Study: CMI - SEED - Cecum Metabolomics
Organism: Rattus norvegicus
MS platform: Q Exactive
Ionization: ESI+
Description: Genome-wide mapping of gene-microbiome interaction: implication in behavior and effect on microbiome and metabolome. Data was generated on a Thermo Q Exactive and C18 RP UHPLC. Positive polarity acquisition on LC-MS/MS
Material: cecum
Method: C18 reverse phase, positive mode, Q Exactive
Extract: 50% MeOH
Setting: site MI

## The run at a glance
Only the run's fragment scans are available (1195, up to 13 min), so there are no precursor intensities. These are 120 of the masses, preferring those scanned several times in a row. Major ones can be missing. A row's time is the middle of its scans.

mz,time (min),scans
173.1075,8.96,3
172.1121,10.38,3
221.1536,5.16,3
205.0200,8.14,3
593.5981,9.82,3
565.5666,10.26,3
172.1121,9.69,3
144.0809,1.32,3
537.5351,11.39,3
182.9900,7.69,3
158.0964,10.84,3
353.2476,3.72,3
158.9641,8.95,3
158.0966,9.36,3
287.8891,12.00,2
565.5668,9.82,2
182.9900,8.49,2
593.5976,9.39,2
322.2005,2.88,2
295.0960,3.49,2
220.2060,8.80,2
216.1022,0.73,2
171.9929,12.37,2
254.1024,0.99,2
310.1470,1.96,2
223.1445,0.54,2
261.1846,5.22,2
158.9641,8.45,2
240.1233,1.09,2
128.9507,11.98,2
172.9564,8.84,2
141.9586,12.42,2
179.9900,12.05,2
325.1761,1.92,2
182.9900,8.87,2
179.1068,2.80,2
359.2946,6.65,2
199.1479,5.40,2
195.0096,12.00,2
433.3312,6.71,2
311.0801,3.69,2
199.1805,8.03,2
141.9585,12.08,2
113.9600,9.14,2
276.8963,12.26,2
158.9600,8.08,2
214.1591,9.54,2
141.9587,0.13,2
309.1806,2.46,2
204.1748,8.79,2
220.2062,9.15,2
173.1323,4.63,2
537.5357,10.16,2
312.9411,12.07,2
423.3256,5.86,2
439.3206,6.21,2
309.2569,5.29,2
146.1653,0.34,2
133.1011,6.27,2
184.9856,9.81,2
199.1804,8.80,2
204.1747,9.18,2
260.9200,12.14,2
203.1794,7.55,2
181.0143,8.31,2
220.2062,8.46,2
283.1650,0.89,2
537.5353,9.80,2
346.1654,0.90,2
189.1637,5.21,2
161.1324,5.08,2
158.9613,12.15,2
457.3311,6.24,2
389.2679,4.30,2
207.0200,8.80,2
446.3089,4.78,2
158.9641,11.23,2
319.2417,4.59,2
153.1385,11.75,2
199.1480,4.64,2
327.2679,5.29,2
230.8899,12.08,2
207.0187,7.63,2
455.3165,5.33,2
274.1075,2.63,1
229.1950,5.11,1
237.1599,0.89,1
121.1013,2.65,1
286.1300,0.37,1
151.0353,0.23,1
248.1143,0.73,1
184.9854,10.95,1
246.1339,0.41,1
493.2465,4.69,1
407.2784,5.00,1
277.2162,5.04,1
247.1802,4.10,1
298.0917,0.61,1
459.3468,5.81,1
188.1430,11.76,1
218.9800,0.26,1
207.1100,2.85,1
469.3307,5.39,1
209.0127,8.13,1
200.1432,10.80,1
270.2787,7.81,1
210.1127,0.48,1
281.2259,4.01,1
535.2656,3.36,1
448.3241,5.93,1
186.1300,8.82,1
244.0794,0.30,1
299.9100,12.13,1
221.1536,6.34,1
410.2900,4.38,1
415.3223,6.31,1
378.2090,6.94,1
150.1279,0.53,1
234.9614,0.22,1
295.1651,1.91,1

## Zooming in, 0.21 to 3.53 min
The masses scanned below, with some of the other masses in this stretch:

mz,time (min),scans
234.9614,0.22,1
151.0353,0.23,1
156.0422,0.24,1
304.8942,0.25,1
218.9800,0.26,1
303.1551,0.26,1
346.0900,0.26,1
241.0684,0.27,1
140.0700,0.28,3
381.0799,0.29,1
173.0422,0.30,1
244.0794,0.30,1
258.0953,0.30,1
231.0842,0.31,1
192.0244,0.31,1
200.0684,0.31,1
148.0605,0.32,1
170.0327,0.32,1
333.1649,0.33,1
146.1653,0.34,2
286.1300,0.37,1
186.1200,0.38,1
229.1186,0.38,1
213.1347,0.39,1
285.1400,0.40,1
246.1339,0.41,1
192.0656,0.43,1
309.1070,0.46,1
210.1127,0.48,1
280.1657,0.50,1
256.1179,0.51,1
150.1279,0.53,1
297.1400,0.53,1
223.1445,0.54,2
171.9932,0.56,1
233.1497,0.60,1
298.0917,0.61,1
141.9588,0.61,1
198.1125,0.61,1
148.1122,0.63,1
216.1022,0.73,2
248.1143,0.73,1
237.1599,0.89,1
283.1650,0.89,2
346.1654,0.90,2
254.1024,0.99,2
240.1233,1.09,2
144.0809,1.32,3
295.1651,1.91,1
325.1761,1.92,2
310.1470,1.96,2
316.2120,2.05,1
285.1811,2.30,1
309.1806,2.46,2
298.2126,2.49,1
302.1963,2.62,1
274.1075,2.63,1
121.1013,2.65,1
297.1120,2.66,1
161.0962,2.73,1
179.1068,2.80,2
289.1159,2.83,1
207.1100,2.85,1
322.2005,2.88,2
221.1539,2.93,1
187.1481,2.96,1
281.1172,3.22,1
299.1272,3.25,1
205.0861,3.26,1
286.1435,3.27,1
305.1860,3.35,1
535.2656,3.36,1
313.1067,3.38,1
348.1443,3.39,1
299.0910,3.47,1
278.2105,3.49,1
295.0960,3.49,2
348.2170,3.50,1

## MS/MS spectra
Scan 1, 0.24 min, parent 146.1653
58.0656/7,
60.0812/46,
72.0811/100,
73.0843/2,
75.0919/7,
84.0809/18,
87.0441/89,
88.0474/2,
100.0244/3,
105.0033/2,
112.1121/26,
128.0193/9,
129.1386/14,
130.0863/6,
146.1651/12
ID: Peaks explained: 72.0811 C4H10N+, 60.0812 C3H10N+. Likely spermidine, NCCCCNCCCN (C7H19N3, [M+H]+). (p = 0.88). Likely class: Organonitrogen compounds.
Candidates for C7H19N3 [M+H]+, with the chance of each: spermidine, NCCCCNCCCN: 0.88 | not listed: 0.12

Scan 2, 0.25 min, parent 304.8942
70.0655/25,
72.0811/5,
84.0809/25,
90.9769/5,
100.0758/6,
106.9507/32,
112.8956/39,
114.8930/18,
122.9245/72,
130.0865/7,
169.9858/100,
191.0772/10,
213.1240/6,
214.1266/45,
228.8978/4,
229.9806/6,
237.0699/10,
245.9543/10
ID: Likely inorganic or metal-containing ion. (p = 0.80)

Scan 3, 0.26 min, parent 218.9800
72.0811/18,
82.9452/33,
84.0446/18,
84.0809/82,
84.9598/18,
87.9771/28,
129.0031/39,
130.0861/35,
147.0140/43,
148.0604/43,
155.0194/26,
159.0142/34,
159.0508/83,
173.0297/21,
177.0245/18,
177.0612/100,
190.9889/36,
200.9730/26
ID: Not annotated.

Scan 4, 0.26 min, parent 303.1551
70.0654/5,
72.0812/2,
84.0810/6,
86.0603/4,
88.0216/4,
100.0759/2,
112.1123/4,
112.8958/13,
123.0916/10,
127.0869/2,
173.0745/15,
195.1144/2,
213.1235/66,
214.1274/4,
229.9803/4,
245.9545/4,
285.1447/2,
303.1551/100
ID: Ion formula probably C13H23N2O6+. The call may need more than this one scan. (p = 0.56).
Candidates for C13H22N2O6 [M+H]+, with the chance of each: Mycosporine glutaminol, COC1=C(NC(CO)CCC(N)=O)CC(O)(CO)CC1=O: 0.34 | Mycosporine-ornithine, COC1=C(NCCCC(N)C(=O)O)CC(O)(CO)CC1=O: 0.04 | not listed: 0.62

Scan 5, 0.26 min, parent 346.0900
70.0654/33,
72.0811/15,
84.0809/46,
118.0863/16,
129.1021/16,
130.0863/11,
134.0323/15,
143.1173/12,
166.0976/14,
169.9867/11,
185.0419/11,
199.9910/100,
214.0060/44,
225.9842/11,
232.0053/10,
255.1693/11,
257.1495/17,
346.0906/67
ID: By mass alone: 129.1021 C6H13N2O+, 118.0863 C5H12NO2+, 84.0809 C5H10N+, 72.0811 C4H10N+, 70.0654 C4H8N+. Commonly read as 84.0809 (lysine or pipecolate immonium), 70.0654 (proline immonium), though other structures fit.

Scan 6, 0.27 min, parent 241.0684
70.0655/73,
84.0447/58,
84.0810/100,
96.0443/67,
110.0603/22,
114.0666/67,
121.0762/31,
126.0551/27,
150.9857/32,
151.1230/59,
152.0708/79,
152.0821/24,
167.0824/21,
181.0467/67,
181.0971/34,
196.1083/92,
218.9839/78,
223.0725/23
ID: Neutral losses: C2H4O2 to 181.0467. By mass alone: 121.0762 C7H9N2+, 110.0603 C6H8NO+, 96.0443 C5H6NO+, 84.0447 C4H6NO+, 70.0655 C4H8N+. Commonly read as 84.0447 (glutamate or glutamine fragment), 70.0655 (proline immonium), though other structures fit.

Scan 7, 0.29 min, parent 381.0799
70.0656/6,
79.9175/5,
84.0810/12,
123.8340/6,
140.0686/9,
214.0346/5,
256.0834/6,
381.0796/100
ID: Likely inorganic or metal-containing ion. This scan alone may not settle the call. (p = 0.77)

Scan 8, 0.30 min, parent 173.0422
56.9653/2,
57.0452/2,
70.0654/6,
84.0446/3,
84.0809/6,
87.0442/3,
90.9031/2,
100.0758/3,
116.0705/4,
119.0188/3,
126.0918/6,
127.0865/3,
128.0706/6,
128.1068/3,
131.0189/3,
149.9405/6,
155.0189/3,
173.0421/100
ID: By mass alone: 87.0442 C4H7O2+, 57.0452 C2H5N2+.

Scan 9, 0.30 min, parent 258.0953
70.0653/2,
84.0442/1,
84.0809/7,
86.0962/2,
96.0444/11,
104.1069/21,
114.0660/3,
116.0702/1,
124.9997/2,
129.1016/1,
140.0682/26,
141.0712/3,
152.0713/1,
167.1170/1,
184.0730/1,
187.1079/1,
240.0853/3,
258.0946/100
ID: By mass alone: 114.0660 C4H8N3O+, 104.1069 C5H14NO+, 96.0444 C5H6NO+, 84.0809 C5H10N+, 70.0653 C4H8N+. Commonly read as 104.1069 (choline), 84.0809 (lysine or pipecolate immonium), though other structures fit.

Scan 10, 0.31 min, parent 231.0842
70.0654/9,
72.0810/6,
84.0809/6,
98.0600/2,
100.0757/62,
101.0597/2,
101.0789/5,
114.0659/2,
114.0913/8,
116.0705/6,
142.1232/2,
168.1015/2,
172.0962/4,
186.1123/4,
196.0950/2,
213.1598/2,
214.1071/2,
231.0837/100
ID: By mass alone: 100.0757 C5H10NO+, 84.0809 C5H10N+, 72.0810 C4H10N+, 70.0654 C4H8N+. Commonly read as 70.0654 (proline immonium), though other structures fit.

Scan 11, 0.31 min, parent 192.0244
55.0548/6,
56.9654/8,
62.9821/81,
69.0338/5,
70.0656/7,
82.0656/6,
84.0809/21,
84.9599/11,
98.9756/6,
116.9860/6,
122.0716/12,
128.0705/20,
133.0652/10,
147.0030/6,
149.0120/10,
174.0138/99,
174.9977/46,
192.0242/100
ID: Neutral losses: NH3 to 174.9977, H2O to 174.0138, C5H7NO3 to 62.9821.

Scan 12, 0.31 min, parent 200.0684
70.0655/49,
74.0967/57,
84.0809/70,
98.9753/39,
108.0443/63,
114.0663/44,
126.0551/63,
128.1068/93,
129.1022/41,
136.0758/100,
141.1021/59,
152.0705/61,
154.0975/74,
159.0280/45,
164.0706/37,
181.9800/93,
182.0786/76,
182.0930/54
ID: The ion is C7H15KNO3+. Another ion of the same compound would help confirm this.

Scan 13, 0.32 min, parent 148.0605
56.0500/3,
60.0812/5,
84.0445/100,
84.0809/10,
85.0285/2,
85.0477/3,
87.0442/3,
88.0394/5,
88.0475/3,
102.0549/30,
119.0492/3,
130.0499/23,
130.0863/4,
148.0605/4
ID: Assigned ions: 130.0499 C5H8NO3+, 102.0549 C4H8NO2+, 85.0285 C4H5O2+, 84.0445 C4H6NO+, 56.0500 C3H6N+. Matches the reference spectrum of glutamic acid. Formula C5H9NO4, ion [M+H]+, structure C(=O)(O)CCC(N)C(=O)O. (Organic acids and derivatives / Carboxylic acids and derivatives)

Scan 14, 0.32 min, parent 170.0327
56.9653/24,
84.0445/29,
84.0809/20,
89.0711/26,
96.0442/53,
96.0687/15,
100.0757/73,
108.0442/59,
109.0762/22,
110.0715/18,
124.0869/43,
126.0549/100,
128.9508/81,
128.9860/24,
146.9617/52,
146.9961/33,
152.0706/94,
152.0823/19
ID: Likely inorganic or metal-containing ion. This scan alone may not settle the call. (p = 0.78)

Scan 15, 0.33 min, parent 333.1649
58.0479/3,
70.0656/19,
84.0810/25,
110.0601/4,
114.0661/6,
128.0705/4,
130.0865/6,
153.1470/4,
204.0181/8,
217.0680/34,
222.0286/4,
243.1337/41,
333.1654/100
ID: Neutral losses: C8H13NO5 to 130.0865. By mass alone: 130.0865 C6H12NO2+, 128.0705 C6H10NO2+, 114.0661 C4H8N3O+, 84.0810 C5H10N+, 70.0656 C4H8N+. Commonly read as 84.0810 (lysine or pipecolate immonium), 70.0656 (proline immonium), though other structures fit.

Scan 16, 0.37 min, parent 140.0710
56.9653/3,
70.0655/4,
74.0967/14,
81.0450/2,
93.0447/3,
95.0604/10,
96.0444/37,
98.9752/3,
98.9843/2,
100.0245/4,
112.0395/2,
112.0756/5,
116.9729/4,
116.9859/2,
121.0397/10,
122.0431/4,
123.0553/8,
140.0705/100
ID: Neutral losses: CO to 112.0756. By mass alone: 112.0756 C6H10NO+, 96.0444 C5H6NO+, 95.0604 C5H7N2+, 74.0967 C4H12N+, 70.0655 C4H8N+.

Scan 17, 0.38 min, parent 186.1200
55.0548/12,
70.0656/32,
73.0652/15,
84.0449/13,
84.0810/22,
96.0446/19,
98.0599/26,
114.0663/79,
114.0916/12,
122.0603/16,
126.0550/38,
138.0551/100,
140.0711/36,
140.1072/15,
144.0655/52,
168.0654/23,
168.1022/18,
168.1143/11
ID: By mass alone: 73.0652 C4H9O+.

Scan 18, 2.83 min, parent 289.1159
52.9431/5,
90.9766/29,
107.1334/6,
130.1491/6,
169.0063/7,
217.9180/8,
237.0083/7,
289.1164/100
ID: The ion is C13H18N2NaO4+. Another ion of the same compound would help confirm this.

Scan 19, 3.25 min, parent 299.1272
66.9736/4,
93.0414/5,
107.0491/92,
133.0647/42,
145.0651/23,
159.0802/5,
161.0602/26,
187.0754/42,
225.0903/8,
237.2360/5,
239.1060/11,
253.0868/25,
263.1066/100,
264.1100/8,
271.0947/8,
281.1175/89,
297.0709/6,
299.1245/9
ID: The precursor loses H2O (water) to 281.1175, H4O2 (two waters) to 263.1066. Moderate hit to Enterolactone, O=C1OCC(Cc2cccc(O)c2)C1Cc1cccc(O)c1; C18H18O4 as [M+H]+. The formula is firmer than the structure.

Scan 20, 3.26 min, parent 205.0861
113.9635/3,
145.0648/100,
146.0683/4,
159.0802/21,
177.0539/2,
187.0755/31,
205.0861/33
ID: The ion is C12H13O3+. (p = 1.00)

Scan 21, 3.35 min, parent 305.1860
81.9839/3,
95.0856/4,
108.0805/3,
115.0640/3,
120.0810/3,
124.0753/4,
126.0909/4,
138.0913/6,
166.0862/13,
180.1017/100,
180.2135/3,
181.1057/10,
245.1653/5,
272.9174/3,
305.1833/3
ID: Peaks explained: 180.1017 C10H14NO2+, 166.0862 C9H12NO2+. The ion is C17H25N2O3+. (p = 0.98)

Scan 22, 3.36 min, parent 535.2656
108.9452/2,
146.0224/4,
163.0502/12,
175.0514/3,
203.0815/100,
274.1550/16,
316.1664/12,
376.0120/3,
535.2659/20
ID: Peaks explained: 316.1664 C17H22N3O3+, 274.1550 C15H20N3O2+, 203.0815 C11H11N2O2+, 163.0502 C8H7N2O2+. Likely Otaplimastat, CC(=O)N(CCCCNCCCn1c(=O)[nH]c2ccccc2c1=O)CCCn1c(=O)[nH]c2ccccc2c1=O (C28H34N6O5, [M+H]+). (p = 0.75). Likely class: Diazanaphthalenes.
Candidates for C28H34N6O5 [M+H]+, with the chance of each: Otaplimastat, CC(=O)N(CCCCNCCCn1c(=O)[nH]c2ccccc2c1=O)CCCn1c(=O)[nH]c2ccccc2c1=O: 0.75 | not listed: 0.25

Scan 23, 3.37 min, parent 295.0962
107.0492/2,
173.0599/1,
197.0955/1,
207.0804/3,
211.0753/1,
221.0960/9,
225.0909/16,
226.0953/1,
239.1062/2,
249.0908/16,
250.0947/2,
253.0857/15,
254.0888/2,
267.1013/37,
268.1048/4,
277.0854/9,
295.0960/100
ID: Fragments: 267.1013 C17H15O3+, 249.0908 C17H13O2+, 225.0909 C15H13O2+. The ion is C18H15O4+. (p = 1.00)

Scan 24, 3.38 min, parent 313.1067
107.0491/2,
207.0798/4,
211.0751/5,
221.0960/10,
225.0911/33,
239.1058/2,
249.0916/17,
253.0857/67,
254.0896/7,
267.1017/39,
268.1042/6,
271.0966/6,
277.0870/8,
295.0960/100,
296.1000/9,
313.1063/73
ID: Assigned ions: 295.0960 C18H15O4+, 267.1017 C17H15O3+, 253.0857 C16H13O3+, 249.0916 C17H13O2+, 225.0911 C15H13O2+, 221.0960 C16H13O+. Likely formula C18H16O5 ([M+H]+, ion C18H17O5+). (p = 0.90)

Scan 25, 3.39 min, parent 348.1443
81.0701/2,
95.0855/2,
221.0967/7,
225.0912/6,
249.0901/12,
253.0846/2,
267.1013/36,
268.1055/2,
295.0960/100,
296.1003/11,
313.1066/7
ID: Assigned ions: 295.0960 C18H15O4+, 267.1013 C17H15O3+. The ion is C18H22NO6+. (p = 0.99)

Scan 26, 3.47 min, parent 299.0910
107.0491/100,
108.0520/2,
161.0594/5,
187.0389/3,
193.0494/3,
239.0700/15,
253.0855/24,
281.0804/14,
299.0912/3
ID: Fragments: 253.0855 C16H13O3+, 107.0491 C7H7O+. The ion is C17H15O5+. (p = 1.00)

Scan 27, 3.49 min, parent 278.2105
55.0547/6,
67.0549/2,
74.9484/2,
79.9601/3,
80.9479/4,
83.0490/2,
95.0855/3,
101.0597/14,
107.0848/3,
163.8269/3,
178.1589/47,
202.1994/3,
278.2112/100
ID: Fragments: 178.1589 C12H20N+, 101.0597 C5H9O2+. The ion is C17H28NO2+. (p = 1.00)

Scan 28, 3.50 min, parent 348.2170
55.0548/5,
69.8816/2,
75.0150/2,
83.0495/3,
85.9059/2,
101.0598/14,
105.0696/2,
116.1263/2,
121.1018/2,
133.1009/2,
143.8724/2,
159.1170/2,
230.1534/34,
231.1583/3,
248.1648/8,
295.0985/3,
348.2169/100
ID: Fragment formulas: 248.1648 C15H22NO2+, 230.1534 C15H20NO+, 105.0696 C8H9+, 101.0598 C5H9O2+, 83.0495 C5H7O+, 55.0548 C4H7+. Ion formula probably C20H30NO4+. (p = 0.89)

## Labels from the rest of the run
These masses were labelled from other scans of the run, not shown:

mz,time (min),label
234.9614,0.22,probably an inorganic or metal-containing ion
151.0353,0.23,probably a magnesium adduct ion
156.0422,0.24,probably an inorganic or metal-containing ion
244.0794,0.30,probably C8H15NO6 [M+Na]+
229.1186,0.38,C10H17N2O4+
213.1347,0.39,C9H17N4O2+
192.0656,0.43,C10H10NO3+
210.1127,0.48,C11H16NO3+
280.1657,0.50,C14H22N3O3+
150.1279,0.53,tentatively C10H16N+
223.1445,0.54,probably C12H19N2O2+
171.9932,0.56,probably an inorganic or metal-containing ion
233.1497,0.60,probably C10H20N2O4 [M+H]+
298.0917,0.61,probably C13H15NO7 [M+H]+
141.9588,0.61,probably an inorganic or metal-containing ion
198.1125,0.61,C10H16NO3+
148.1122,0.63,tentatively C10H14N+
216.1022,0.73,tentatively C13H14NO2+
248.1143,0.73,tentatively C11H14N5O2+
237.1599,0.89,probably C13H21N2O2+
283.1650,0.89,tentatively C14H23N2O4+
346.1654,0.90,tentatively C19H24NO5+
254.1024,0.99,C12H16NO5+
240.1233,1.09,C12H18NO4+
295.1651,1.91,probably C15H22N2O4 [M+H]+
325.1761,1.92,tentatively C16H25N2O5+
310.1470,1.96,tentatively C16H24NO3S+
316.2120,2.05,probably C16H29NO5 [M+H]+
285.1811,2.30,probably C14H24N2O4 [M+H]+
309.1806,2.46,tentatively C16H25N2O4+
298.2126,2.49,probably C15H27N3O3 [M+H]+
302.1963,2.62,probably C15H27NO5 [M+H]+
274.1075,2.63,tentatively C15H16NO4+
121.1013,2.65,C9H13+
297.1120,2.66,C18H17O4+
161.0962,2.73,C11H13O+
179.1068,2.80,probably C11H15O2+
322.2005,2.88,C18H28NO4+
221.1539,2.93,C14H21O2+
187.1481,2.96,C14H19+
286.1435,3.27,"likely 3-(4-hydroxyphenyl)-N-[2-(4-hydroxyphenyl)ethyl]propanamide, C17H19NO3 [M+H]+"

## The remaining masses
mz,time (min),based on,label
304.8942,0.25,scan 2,probably an inorganic or metal-containing ion
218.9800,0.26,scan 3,unassigned
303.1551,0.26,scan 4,tentatively C13H23N2O6+
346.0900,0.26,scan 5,unassigned
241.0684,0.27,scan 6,unassigned
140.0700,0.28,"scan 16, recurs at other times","unassigned (perhaps background, or a peak's tail)"
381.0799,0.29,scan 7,probably an inorganic or metal-containing ion
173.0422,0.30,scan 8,unassigned
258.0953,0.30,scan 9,unassigned
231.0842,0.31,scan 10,unassigned
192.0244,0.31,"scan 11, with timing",probably [M+2Na-H]+ of the molecule that gives 148.0605 (putatively glutamic acid)
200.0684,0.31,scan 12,probably C7H15KNO3+
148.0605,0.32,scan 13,"putatively glutamic acid, C5H9NO4 [M+H]+"
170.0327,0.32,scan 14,probably an inorganic or metal-containing ion
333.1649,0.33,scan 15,unassigned
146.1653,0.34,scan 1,"likely spermidine, C7H19N3 [M+H]+"
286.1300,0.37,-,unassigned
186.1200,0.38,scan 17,unassigned
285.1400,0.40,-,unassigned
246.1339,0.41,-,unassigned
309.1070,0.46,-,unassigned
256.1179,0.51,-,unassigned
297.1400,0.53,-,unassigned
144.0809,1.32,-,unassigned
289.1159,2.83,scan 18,probably C13H18N2NaO4+
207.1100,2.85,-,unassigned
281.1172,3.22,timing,probably [M+H-H2O]+ of the molecule that gives 299.1272 (tentatively Enterolactone or an isomer)
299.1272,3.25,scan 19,"tentatively Enterolactone or an isomer, C18H18O4 [M+H]+"
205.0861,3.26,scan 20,C12H13O3+
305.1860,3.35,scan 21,C17H25N2O3+
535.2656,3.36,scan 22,"likely Otaplimastat, C28H34N6O5 [M+H]+"
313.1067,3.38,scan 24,probably C18H16O5 [M+H]+
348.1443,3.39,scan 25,C18H22NO6+
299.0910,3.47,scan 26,C17H15O5+
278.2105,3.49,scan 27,C17H28NO2+
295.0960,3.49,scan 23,C18H15O4+
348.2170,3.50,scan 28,tentatively C20H30NO4+

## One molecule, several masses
- At 0.32 min, 2 masses probably come from one molecule, putatively glutamic acid (C5H9NO4): 148.0605 [M+H]+ and 192.0244 [M+2Na-H]+.
- At 3.25 min, 2 masses probably come from one molecule, tentatively Enterolactone or an isomer (C18H18O4): 299.1272 [M+H]+ and 281.1172 [M+H-H2O]+.